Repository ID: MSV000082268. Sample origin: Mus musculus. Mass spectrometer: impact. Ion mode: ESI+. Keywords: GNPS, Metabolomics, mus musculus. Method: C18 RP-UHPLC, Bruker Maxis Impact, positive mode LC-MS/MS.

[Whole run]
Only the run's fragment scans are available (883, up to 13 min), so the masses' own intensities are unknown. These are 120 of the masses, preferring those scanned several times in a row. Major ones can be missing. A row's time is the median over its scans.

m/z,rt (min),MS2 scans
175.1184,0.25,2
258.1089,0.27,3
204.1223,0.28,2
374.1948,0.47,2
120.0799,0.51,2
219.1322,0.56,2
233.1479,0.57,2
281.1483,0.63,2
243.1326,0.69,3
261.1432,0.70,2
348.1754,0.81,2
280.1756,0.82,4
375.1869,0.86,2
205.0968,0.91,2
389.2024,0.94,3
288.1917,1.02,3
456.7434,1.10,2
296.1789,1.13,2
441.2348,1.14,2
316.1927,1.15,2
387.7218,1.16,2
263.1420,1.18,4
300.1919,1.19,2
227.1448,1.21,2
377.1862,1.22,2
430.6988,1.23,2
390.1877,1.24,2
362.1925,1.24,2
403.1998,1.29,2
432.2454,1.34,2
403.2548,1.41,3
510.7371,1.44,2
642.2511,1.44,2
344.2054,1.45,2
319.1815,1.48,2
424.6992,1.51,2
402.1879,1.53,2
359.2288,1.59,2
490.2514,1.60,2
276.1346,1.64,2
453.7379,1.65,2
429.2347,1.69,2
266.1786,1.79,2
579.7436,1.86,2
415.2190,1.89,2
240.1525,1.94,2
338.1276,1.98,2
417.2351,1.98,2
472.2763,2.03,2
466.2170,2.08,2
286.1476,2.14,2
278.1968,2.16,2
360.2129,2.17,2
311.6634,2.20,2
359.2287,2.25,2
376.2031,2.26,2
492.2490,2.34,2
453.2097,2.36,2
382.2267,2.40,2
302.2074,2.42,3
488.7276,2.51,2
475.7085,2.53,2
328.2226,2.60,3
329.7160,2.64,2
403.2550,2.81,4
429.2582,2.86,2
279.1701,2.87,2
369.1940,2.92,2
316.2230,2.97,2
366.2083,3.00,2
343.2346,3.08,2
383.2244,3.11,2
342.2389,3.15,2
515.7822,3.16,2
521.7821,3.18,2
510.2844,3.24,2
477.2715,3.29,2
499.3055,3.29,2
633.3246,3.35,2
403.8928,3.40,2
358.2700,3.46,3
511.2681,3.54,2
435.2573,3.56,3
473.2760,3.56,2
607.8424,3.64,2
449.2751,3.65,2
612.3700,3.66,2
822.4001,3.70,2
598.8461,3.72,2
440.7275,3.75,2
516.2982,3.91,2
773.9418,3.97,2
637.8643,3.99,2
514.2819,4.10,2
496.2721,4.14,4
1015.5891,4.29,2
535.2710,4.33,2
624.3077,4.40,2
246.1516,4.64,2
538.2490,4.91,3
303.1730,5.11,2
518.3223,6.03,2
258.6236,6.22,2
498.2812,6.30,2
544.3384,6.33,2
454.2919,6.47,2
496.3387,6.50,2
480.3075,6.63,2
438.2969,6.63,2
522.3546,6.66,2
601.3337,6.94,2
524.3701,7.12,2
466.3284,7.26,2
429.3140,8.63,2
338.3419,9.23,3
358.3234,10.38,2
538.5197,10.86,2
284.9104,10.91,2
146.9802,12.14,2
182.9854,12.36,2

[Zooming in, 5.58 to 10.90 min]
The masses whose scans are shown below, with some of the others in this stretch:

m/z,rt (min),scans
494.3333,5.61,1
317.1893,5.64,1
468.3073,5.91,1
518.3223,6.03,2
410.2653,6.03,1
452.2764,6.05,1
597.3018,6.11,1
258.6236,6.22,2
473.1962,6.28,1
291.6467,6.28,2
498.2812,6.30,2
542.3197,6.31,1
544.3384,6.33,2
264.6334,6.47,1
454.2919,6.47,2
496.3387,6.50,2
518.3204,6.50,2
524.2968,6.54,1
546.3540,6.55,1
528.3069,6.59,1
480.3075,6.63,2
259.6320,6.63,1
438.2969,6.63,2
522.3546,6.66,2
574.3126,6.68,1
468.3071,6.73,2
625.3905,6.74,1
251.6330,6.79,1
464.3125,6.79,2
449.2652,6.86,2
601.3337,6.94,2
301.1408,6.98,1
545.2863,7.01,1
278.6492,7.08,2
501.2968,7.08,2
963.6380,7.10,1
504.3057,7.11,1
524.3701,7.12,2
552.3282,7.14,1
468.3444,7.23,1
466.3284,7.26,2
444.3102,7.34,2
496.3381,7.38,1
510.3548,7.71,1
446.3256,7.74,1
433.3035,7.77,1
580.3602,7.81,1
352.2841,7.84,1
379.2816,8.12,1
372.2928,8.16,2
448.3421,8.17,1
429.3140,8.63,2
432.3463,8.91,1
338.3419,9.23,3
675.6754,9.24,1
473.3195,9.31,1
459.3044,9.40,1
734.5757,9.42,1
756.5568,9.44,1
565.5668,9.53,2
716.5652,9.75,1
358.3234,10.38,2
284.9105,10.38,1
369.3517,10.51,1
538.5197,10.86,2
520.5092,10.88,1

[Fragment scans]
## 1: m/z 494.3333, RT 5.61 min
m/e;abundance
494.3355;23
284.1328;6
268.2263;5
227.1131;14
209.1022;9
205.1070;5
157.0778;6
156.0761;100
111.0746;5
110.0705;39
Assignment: Tentatively CCCCCCCCCCCCCC(=O)NCC(=O)NC(C)C(=O)NC(Cc1cnc[nH]1)C(=O)O or a related isomer (C25H43N5O5, [M+H]+). (p = 0.64). Likely class: Polypeptides.
Fragment ions: 494.3355 C25H44N5O5+ (precursor) | 268.2263 C16H30NO2+ | 227.1131 C9H15N4O3+ | 209.1022 C9H13N4O2+ | 205.1070 C9H17O5+ | 156.0761 C6H10N3O2+ | 110.0705 C5H8N3+

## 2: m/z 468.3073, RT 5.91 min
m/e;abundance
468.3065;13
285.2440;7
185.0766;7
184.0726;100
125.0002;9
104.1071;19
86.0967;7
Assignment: Lipid: LPC 14:0 (C22H46NO7P, [M+H]+).
Fragment ions: 468.3065 C22H47NO7P+ (precursor) | 184.0726 C5H15NO4P+ | 125.0002 C2H6O4P+ | 104.1071 C5H14NO+ | 86.0967 C5H12N+

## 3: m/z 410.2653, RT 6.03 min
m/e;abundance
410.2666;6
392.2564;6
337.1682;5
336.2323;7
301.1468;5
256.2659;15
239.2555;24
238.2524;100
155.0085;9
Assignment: Probably LPE O-14:1, C19H40NO6P, as [M+H]+. This scan alone may not settle the call. (p = 0.70).
Fragment ions: 410.2666 C19H41NO6P+ (precursor) | 392.2564 C19H39NO5P+ (loss of H2O) | 238.2524 C16H32N+

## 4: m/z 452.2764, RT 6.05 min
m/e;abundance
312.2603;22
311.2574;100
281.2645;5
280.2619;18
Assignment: Fragments are those of a lysophosphatidylethanolamine. Mass fits LPE 16:1, C21H42NO7P, as [M+H]+. The chain is known only by its carbons and double bonds.
Fragment ions: 311.2574 C19H35O3+ | 280.2619 C18H34NO+

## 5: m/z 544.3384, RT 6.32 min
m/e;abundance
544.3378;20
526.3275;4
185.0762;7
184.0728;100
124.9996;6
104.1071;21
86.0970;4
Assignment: Lipid: LPC 20:4 (C28H50NO7P, [M+H]+).
Fragment ions: 544.3378 C28H51NO7P+ (precursor) | 526.3275 C28H49NO6P+ (loss of H2O) | 184.0728 C5H15NO4P+ | 124.9996 C2H6O4P+ | 104.1071 C5H14NO+ | 86.0970 C5H12N+

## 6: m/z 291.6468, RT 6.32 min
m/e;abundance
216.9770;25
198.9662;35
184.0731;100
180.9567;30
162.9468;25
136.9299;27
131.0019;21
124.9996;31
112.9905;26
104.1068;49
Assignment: No confident match or formula.

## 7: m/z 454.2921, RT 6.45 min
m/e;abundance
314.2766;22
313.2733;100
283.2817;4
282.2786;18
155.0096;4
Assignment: Fragments are those of a lysophosphatidylethanolamine. Mass fits LPE 16:0, C21H44NO7P, as [M+H]+. Branching and the place of the chain on the backbone are not determined.
Fragment ions: 313.2733 C19H37O3+ | 282.2786 C18H36NO+ | 155.0096 C3H8O5P+

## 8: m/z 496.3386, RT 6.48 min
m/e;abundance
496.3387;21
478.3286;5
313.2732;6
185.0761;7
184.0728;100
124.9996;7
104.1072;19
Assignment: lysophosphatidylcholine; LPC 16:0; C24H50NO7P; [M+H]+. The spectrum gives chain length, not branching or attachment site.
Fragment ions: 496.3387 C24H51NO7P+ (precursor) | 478.3286 C24H49NO6P+ (loss of H2O) | 313.2732 C19H37O3+ | 184.0728 C5H15NO4P+ | 124.9996 C2H6O4P+ | 104.1072 C5H14NO+

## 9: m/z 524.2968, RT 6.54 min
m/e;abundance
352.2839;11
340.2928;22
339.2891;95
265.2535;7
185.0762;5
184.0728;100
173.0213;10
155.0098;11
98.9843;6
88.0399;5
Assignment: [M+H]+ of LPS 18:1, C24H46NO9P. (p = 0.99).
Fragment ions: 352.2839 C21H38NO3+ | 339.2891 C21H39O3+ | 265.2535 C18H33O+ | 184.0728 C5H15NO4P+ | 173.0213 C3H10O6P+ | 155.0098 C3H8O5P+ | 98.9843 H4O4P+ | 88.0399 C3H6NO2+

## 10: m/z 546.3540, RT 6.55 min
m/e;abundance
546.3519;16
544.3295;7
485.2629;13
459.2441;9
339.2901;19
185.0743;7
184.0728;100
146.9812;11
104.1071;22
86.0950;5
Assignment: C28H53NO7P+; most likely C28H52NO7P as [M+H]+. No structure assigned. (p = 0.95). Likely class: Glycerophospholipids.
Fragment ions: 546.3519 C28H53NO7P+ (precursor) | 339.2901 C21H39O3+ | 184.0728 C5H15NO4P+ | 104.1071 C5H14NO+

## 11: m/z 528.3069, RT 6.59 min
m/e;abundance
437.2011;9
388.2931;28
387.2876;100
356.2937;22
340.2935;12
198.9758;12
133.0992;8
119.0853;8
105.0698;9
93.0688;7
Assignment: lysophosphatidylethanolamine; LPE 22:5; C27H46NO7P; [M+H]+.
Fragment ions: 387.2876 C25H39O3+ | 356.2937 C24H38NO+ | 119.0853 C9H11+ | 105.0698 C8H9+ | 93.0688 C7H9+

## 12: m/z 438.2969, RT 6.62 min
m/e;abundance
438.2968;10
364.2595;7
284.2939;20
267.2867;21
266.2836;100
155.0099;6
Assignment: LPE O-16:1, C21H44NO6P, [M+H]+ (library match). Double-bond position and branching are not determined. (ether lysophosphatidylethanolamine).
Fragment ions: 438.2968 C21H45NO6P+ (precursor) | 364.2595 C18H39NO4P+ (loss of C3H6O2) | 284.2939 C18H38NO+ | 266.2836 C18H36N+ | 155.0099 C3H8O5P+

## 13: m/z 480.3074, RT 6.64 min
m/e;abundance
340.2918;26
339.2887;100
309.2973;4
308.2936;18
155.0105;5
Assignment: Fragments are those of a lysophosphatidylethanolamine. Mass fits LPE 18:1, C23H46NO7P, as [M+H]+.
Fragment ions: 339.2887 C21H39O3+ | 308.2936 C20H38NO+ | 155.0105 C3H8O5P+

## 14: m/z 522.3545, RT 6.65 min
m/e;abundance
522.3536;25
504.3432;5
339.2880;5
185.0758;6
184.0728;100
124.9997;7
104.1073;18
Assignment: Level 3: LPC 18:1 | C26H52NO7P | [M+H]+. The chain is known only by its carbons and double bonds.
Fragment ions: 522.3536 C26H53NO7P+ (precursor) | 504.3432 C26H51NO6P+ (loss of H2O) | 339.2880 C21H39O3+ | 184.0728 C5H15NO4P+ | 124.9997 C2H6O4P+ | 104.1073 C5H14NO+

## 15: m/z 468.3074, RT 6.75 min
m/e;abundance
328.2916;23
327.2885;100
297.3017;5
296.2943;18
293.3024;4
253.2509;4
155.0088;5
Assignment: Fragments are those of a lysophosphatidylethanolamine. Mass fits LPE 17:0, C22H46NO7P, as [M+H]+.
Fragment ions: 327.2885 C20H39O3+ | 296.2943 C19H38NO+

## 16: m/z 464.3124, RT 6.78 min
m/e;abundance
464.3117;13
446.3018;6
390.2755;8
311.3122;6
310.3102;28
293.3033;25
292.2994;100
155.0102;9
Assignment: C23H47NO6P+; most likely C23H46NO6P as [M+H]+. No structure assigned. (p = 0.99). Likely class: Glycerophospholipids.
Possible structures for C23H46NO6P [M+H]+ (probability): CCCCCC=CCC=CCCCCCCCCNCCOP(=O)(O)OCC(O)CO (in silico), p=0.14 | something else, p=0.86
Fragment ions: 464.3117 C23H47NO6P+ (precursor) | 446.3018 C23H45NO5P+ (loss of H2O) | 390.2755 C20H41NO4P+ (loss of C3H6O2) | 310.3102 C20H40NO+ | 292.2994 C20H38N+ | 155.0102 C3H8O5P+

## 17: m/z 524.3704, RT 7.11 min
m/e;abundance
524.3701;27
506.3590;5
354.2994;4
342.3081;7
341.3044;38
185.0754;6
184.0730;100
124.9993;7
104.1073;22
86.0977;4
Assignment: LPC 18:0, C26H54NO7P, [M+H]+; lysophosphatidylcholine by its class-specific fragments.
Fragment ions: 524.3701 C26H55NO7P+ (precursor) | 506.3590 C26H53NO6P+ (loss of H2O) | 354.2994 C21H40NO3+ | 341.3044 C21H41O3+ | 184.0730 C5H15NO4P+ | 124.9993 C2H6O4P+ | 104.1073 C5H14NO+

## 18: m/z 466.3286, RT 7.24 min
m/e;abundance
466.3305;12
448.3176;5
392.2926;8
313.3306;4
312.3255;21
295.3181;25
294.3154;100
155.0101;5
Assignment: C23H49NO6P+; most likely C23H48NO6P as [M+H]+. No structure assigned. (p = 0.98). Likely class: Glycerophospholipids.
Possible structures for C23H48NO6P [M+H]+ (probability): CCCCCCCCC=CCCCCCCCCNCCOP(=O)(O)OCC(O)CO (in silico), p=0.09 | something else, p=0.91
Fragment ions: 466.3305 C23H49NO6P+ (precursor) | 448.3176 C23H47NO5P+ (loss of H2O) | 392.2926 C20H43NO4P+ (loss of C3H6O2) | 312.3255 C20H42NO+ | 294.3154 C20H40N+ | 155.0101 C3H8O5P+

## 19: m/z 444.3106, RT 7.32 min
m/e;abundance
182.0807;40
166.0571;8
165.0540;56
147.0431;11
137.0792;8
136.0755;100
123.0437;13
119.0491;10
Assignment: [M+H]+ of FA 18:2 amide of tyrosine, C27H41NO4; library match, given at the level the spectrum supports. The chain is known only by its carbons and double bonds. Compound class: N-acyl amide.
Fragment ions: 182.0807 C9H12NO3+ | 165.0540 C9H9O3+ | 147.0431 C9H7O2+ | 136.0755 C8H10NO+ | 123.0437 C7H7O2+ | 119.0491 C8H7O+

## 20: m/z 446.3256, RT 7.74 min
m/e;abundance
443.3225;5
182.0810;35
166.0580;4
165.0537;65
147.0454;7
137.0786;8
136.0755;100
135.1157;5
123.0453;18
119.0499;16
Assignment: The ion is C27H44NO4+. (p = 0.95). Likely class: Carboxylic acids and derivatives. This scan alone may not settle the call.
Fragment ions: 182.0810 C9H12NO3+ | 165.0537 C9H9O3+ | 136.0755 C8H10NO+ | 135.1157 C10H15+ | 119.0499 C8H7O+

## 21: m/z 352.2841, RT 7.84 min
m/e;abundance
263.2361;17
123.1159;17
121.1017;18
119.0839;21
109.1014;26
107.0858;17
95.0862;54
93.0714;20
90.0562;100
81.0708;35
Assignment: A weak lead: FA 18:2 amide of alanine, C21H37NO3, [M+H]+. (p = 0.61).
Fragment ions: 263.2361 C18H31O+ (loss of C3H7NO2) | 123.1159 C9H15+ | 121.1017 C9H13+ | 109.1014 C8H13+ | 107.0858 C8H11+ | 95.0862 C7H11+ | 81.0708 C6H9+

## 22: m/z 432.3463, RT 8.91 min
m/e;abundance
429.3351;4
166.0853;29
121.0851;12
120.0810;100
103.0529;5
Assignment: Likely N-Stearoyl phenylalanine, CCCCCCCCCCCCCCCCCC(=O)NC(Cc1ccccc1)C(=O)O or a close isomer (C27H45NO3, [M+H]+). (p = 0.79). Likely class: Carboxylic acids and derivatives.
Fragment ions: 166.0853 C9H12NO2+

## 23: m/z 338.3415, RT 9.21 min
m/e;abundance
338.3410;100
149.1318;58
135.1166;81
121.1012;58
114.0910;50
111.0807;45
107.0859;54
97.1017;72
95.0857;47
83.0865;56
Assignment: C22H43NO, seen as [M+H]+: FA 22:1 amide. The chain is known only by its carbons and double bonds. Class: fatty acid amide.
Fragment ions: 338.3410 C22H44NO+ (precursor) | 149.1318 C11H17+ | 135.1166 C10H15+ | 121.1012 C9H13+ | 114.0910 C6H12NO+ | 111.0807 C7H11O+ | 107.0859 C8H11+ | 97.1017 C7H13+ | 95.0857 C7H11+

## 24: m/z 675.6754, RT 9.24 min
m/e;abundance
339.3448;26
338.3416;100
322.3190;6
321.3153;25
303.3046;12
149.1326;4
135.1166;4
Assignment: Comes out with scan 23, and together they fit one molecule, C22H43NO, as [M+H]+ there and [2M+H]+ here. The ion is then C44H87N2O2+.
Fragment ions: 338.3416 C22H44NO+ | 321.3153 C22H41O+ | 303.3046 C22H39+ | 149.1326 C11H17+ | 135.1166 C10H15+

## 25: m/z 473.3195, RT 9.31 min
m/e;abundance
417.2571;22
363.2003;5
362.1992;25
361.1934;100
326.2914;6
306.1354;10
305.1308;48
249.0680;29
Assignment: C29H46O3P+; most likely C29H45O3P as [M+H]+. No structure assigned. (p = 0.94). Likely class: Benzene and substituted derivatives.
Possible structures for C29H45O3P [M+H]+ (probability): CC(C)(C)c1ccc(OP(C)(=O)Oc2ccc(C(C)(C)C)cc2C(C)(C)C)c(C(C)(C)C)c1, p=0.25 | bis(2,4-ditert-butylphenyl) methyl phosphite, COP(Oc1ccc(C(C)(C)C)cc1C(C)(C)C)Oc1ccc(C(C)(C)C)cc1C(C)(C)C, p=0.14 | Cc1cc(C(C)(C)C)c(OP(O)Oc2ccc(C(C)(C)C)cc2C(C)(C)C)c(C(C)(C)C)c1, p=0.11 | something else, p=0.50
Fragment ions: 361.1934 C21H30O3P+ | 305.1308 C17H22O3P+ | 249.0680 C13H14O3P+

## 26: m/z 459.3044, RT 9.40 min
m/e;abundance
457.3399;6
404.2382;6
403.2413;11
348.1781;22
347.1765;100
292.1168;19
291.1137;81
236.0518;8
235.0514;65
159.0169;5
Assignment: C28H44O3P+; most likely C28H43O3P as [M+H]+. No structure assigned. (p = 0.91). Likely class: Benzene and substituted derivatives.
Possible structures for C28H43O3P [M+H]+ (probability): bis(2,4-ditert-butylphenyl) hydrogen phosphite, CC(C)(C)c1ccc(OP(O)Oc2ccc(C(C)(C)C)cc2C(C)(C)C)c(C(C)(C)C)c1, p=0.49 | bis(3,5-ditert-butylphenyl) hydrogen phosphite, CC(C)(C)c1cc(OP(O)Oc2cc(C(C)(C)C)cc(C(C)(C)C)c2)cc(C(C)(C)C)c1, p=0.03 | bis(3,4-ditert-butylphenyl) hydrogen phosphite, CC(C)(C)c1ccc(OP(O)Oc2ccc(C(C)(C)C)c(C(C)(C)C)c2)cc1C(C)(C)C, p=0.03 | something else, p=0.45
Fragment ions: 347.1765 C20H28O3P+ | 291.1137 C16H20O3P+ | 235.0514 C12H12O3P+

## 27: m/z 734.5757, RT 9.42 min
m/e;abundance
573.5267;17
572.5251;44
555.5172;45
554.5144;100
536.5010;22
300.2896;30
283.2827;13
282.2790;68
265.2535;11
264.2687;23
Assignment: C40H80NO10+; most likely C40H79NO10 as [M+H]+. No structure assigned. (p = 0.99). Likely class: Sphingolipids.
Fragment ions: 572.5251 C34H70NO5+ | 554.5144 C34H68NO4+ | 536.5010 C34H66NO3+ | 300.2896 C18H38NO2+ | 282.2790 C18H36NO+ | 265.2535 C18H33O+ | 264.2687 C18H34N+

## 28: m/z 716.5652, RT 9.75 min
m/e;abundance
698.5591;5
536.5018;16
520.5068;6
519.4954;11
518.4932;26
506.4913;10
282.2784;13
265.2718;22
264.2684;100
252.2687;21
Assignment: C40H78NO9+; most likely C40H77NO9 as [M+H]+. No structure assigned. (p = 1.00). Likely class: Sphingolipids.
Fragment ions: 698.5591 C40H76NO8+ (loss of H2O) | 536.5018 C34H66NO3+ | 520.5068 C34H66NO2+ | 518.4932 C34H64NO2+ | 506.4913 C33H64NO2+ | 282.2784 C18H36NO+ | 264.2684 C18H34N+ | 252.2687 C17H34N+

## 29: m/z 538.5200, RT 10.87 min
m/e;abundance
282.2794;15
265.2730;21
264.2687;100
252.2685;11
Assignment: Cer 18:1;O2/16:0, C34H67NO3, [M+H]+; ceramide by its class-specific fragments.
Fragment ions: 282.2794 C18H36NO+ | 264.2687 C18H34N+ | 252.2685 C17H34N+

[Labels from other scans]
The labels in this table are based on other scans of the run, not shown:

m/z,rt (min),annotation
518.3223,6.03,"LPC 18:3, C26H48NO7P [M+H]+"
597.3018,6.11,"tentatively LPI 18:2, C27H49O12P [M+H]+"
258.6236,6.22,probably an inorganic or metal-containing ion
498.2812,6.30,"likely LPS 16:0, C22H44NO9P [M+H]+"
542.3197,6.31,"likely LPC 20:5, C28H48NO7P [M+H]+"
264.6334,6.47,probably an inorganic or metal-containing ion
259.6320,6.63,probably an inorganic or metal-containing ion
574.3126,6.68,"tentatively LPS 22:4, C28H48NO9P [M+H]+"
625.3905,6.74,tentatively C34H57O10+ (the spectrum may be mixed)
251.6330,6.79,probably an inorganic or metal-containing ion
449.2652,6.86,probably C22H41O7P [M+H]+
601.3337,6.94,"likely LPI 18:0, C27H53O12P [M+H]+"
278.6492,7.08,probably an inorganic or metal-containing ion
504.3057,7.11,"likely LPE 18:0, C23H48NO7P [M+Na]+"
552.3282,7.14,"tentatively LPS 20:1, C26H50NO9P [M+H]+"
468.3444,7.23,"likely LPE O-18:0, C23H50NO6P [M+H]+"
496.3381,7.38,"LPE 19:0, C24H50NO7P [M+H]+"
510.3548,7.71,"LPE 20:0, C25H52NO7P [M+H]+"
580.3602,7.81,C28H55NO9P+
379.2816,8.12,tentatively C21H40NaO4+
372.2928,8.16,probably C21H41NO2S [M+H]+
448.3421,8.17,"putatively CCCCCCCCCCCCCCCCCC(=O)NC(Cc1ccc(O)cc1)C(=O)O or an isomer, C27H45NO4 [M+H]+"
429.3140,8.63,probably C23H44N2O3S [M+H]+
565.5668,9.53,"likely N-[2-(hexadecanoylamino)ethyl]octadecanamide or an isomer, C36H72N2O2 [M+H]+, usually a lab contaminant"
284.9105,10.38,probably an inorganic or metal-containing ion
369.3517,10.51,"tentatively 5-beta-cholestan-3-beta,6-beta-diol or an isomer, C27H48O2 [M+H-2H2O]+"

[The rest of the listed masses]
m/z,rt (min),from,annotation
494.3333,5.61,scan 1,"tentatively CCCCCCCCCCCCCC(=O)NCC(=O)NC(C)C(=O)NC(Cc1cnc[nH]1)C(=O)O or an isomer, C25H43N5O5 [M+H]+"
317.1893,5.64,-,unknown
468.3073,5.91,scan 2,"LPC 14:0, C22H46NO7P [M+H]+"
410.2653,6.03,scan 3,"likely LPE O-14:1, C19H40NO6P [M+H]+"
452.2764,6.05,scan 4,"LPE 16:1, C21H42NO7P [M+H]+"
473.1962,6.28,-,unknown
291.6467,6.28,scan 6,unknown
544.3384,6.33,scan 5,"LPC 20:4, C28H50NO7P [M+H]+"
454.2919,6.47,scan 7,"LPE 16:0, C21H44NO7P [M+H]+"
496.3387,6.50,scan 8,"LPC 16:0, C24H50NO7P [M+H]+"
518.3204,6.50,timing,probably [M+Na]+ of the molecule that gives 496.3387 (LPC 16:0)
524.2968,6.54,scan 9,"LPS 18:1, C24H46NO9P [M+H]+"
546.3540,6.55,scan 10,probably C28H52NO7P [M+H]+
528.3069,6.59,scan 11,"LPE 22:5, C27H46NO7P [M+H]+"
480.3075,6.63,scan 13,"LPE 18:1, C23H46NO7P [M+H]+"
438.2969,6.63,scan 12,"putatively LPE O-16:1, C21H44NO6P [M+H]+"
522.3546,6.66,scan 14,"LPC 18:1, C26H52NO7P [M+H]+"
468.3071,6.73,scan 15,"LPE 17:0, C22H46NO7P [M+H]+"
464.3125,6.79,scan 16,probably C23H46NO6P [M+H]+
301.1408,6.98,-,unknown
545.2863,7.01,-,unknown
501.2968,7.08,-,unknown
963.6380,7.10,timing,probably [2M+H]+ of the molecule that gives 504.3057 (likely LPE 18:0)
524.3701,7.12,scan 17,"LPC 18:0, C26H54NO7P [M+H]+"
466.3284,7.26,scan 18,probably C23H48NO6P [M+H]+
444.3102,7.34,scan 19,"putatively FA 18:2 amide of tyrosine, C27H41NO4 [M+H]+"
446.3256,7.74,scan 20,probably C27H44NO4+
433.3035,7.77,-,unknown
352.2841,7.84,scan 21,"tentatively FA 18:2 amide of alanine, C21H37NO3 [M+H]+"
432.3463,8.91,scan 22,"likely N-Stearoyl phenylalanine or an isomer, C27H45NO3 [M+H]+"
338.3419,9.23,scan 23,"putatively FA 22:1 amide, C22H43NO [M+H]+, usually a lab contaminant"
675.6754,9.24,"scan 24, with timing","probably [2M+H]+ of the molecule that gives 338.3419 (putatively FA 22:1 amide), usually a lab contaminant"
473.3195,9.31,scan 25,probably C29H45O3P [M+H]+
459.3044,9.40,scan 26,probably C28H43O3P [M+H]+
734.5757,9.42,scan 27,probably C40H79NO10 [M+H]+
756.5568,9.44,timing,probably [M+Na]+ of the molecule that gives 734.5757 (C40H79NO10)
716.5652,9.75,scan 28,probably C40H77NO9 [M+H]+
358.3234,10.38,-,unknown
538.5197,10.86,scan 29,"Cer 18:1;O2/16:0, C34H67NO3 [M+H]+"
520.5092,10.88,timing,probably [M+H-H2O]+ of the molecule that gives 538.5197 (Cer 18:1;O2/16:0)

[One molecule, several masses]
- At 6.50 min, 2 masses probably come from one molecule, LPC 16:0 (C24H50NO7P): 496.3387 [M+H]+ and 518.3204 [M+Na]+.
- At 7.11 min, 2 masses probably come from one molecule, likely LPE 18:0 (C23H48NO7P): 504.3057 [M+Na]+ and 963.6380 [2M+H]+.
- At 9.23 min, 2 masses probably come from one molecule, putatively FA 22:1 amide (C22H43NO), usually a lab contaminant: 338.3419 [M+H]+ and 675.6754 [2M+H]+.
- At 9.42 min, 2 masses probably come from one molecule, C40H79NO10: 734.5757 [M+H]+ and 756.5568 [M+Na]+.
- At 10.86 min, 2 masses probably come from one molecule, Cer 18:1;O2/16:0 (C34H67NO3): 538.5197 [M+H]+ and 520.5092 [M+H-H2O]+.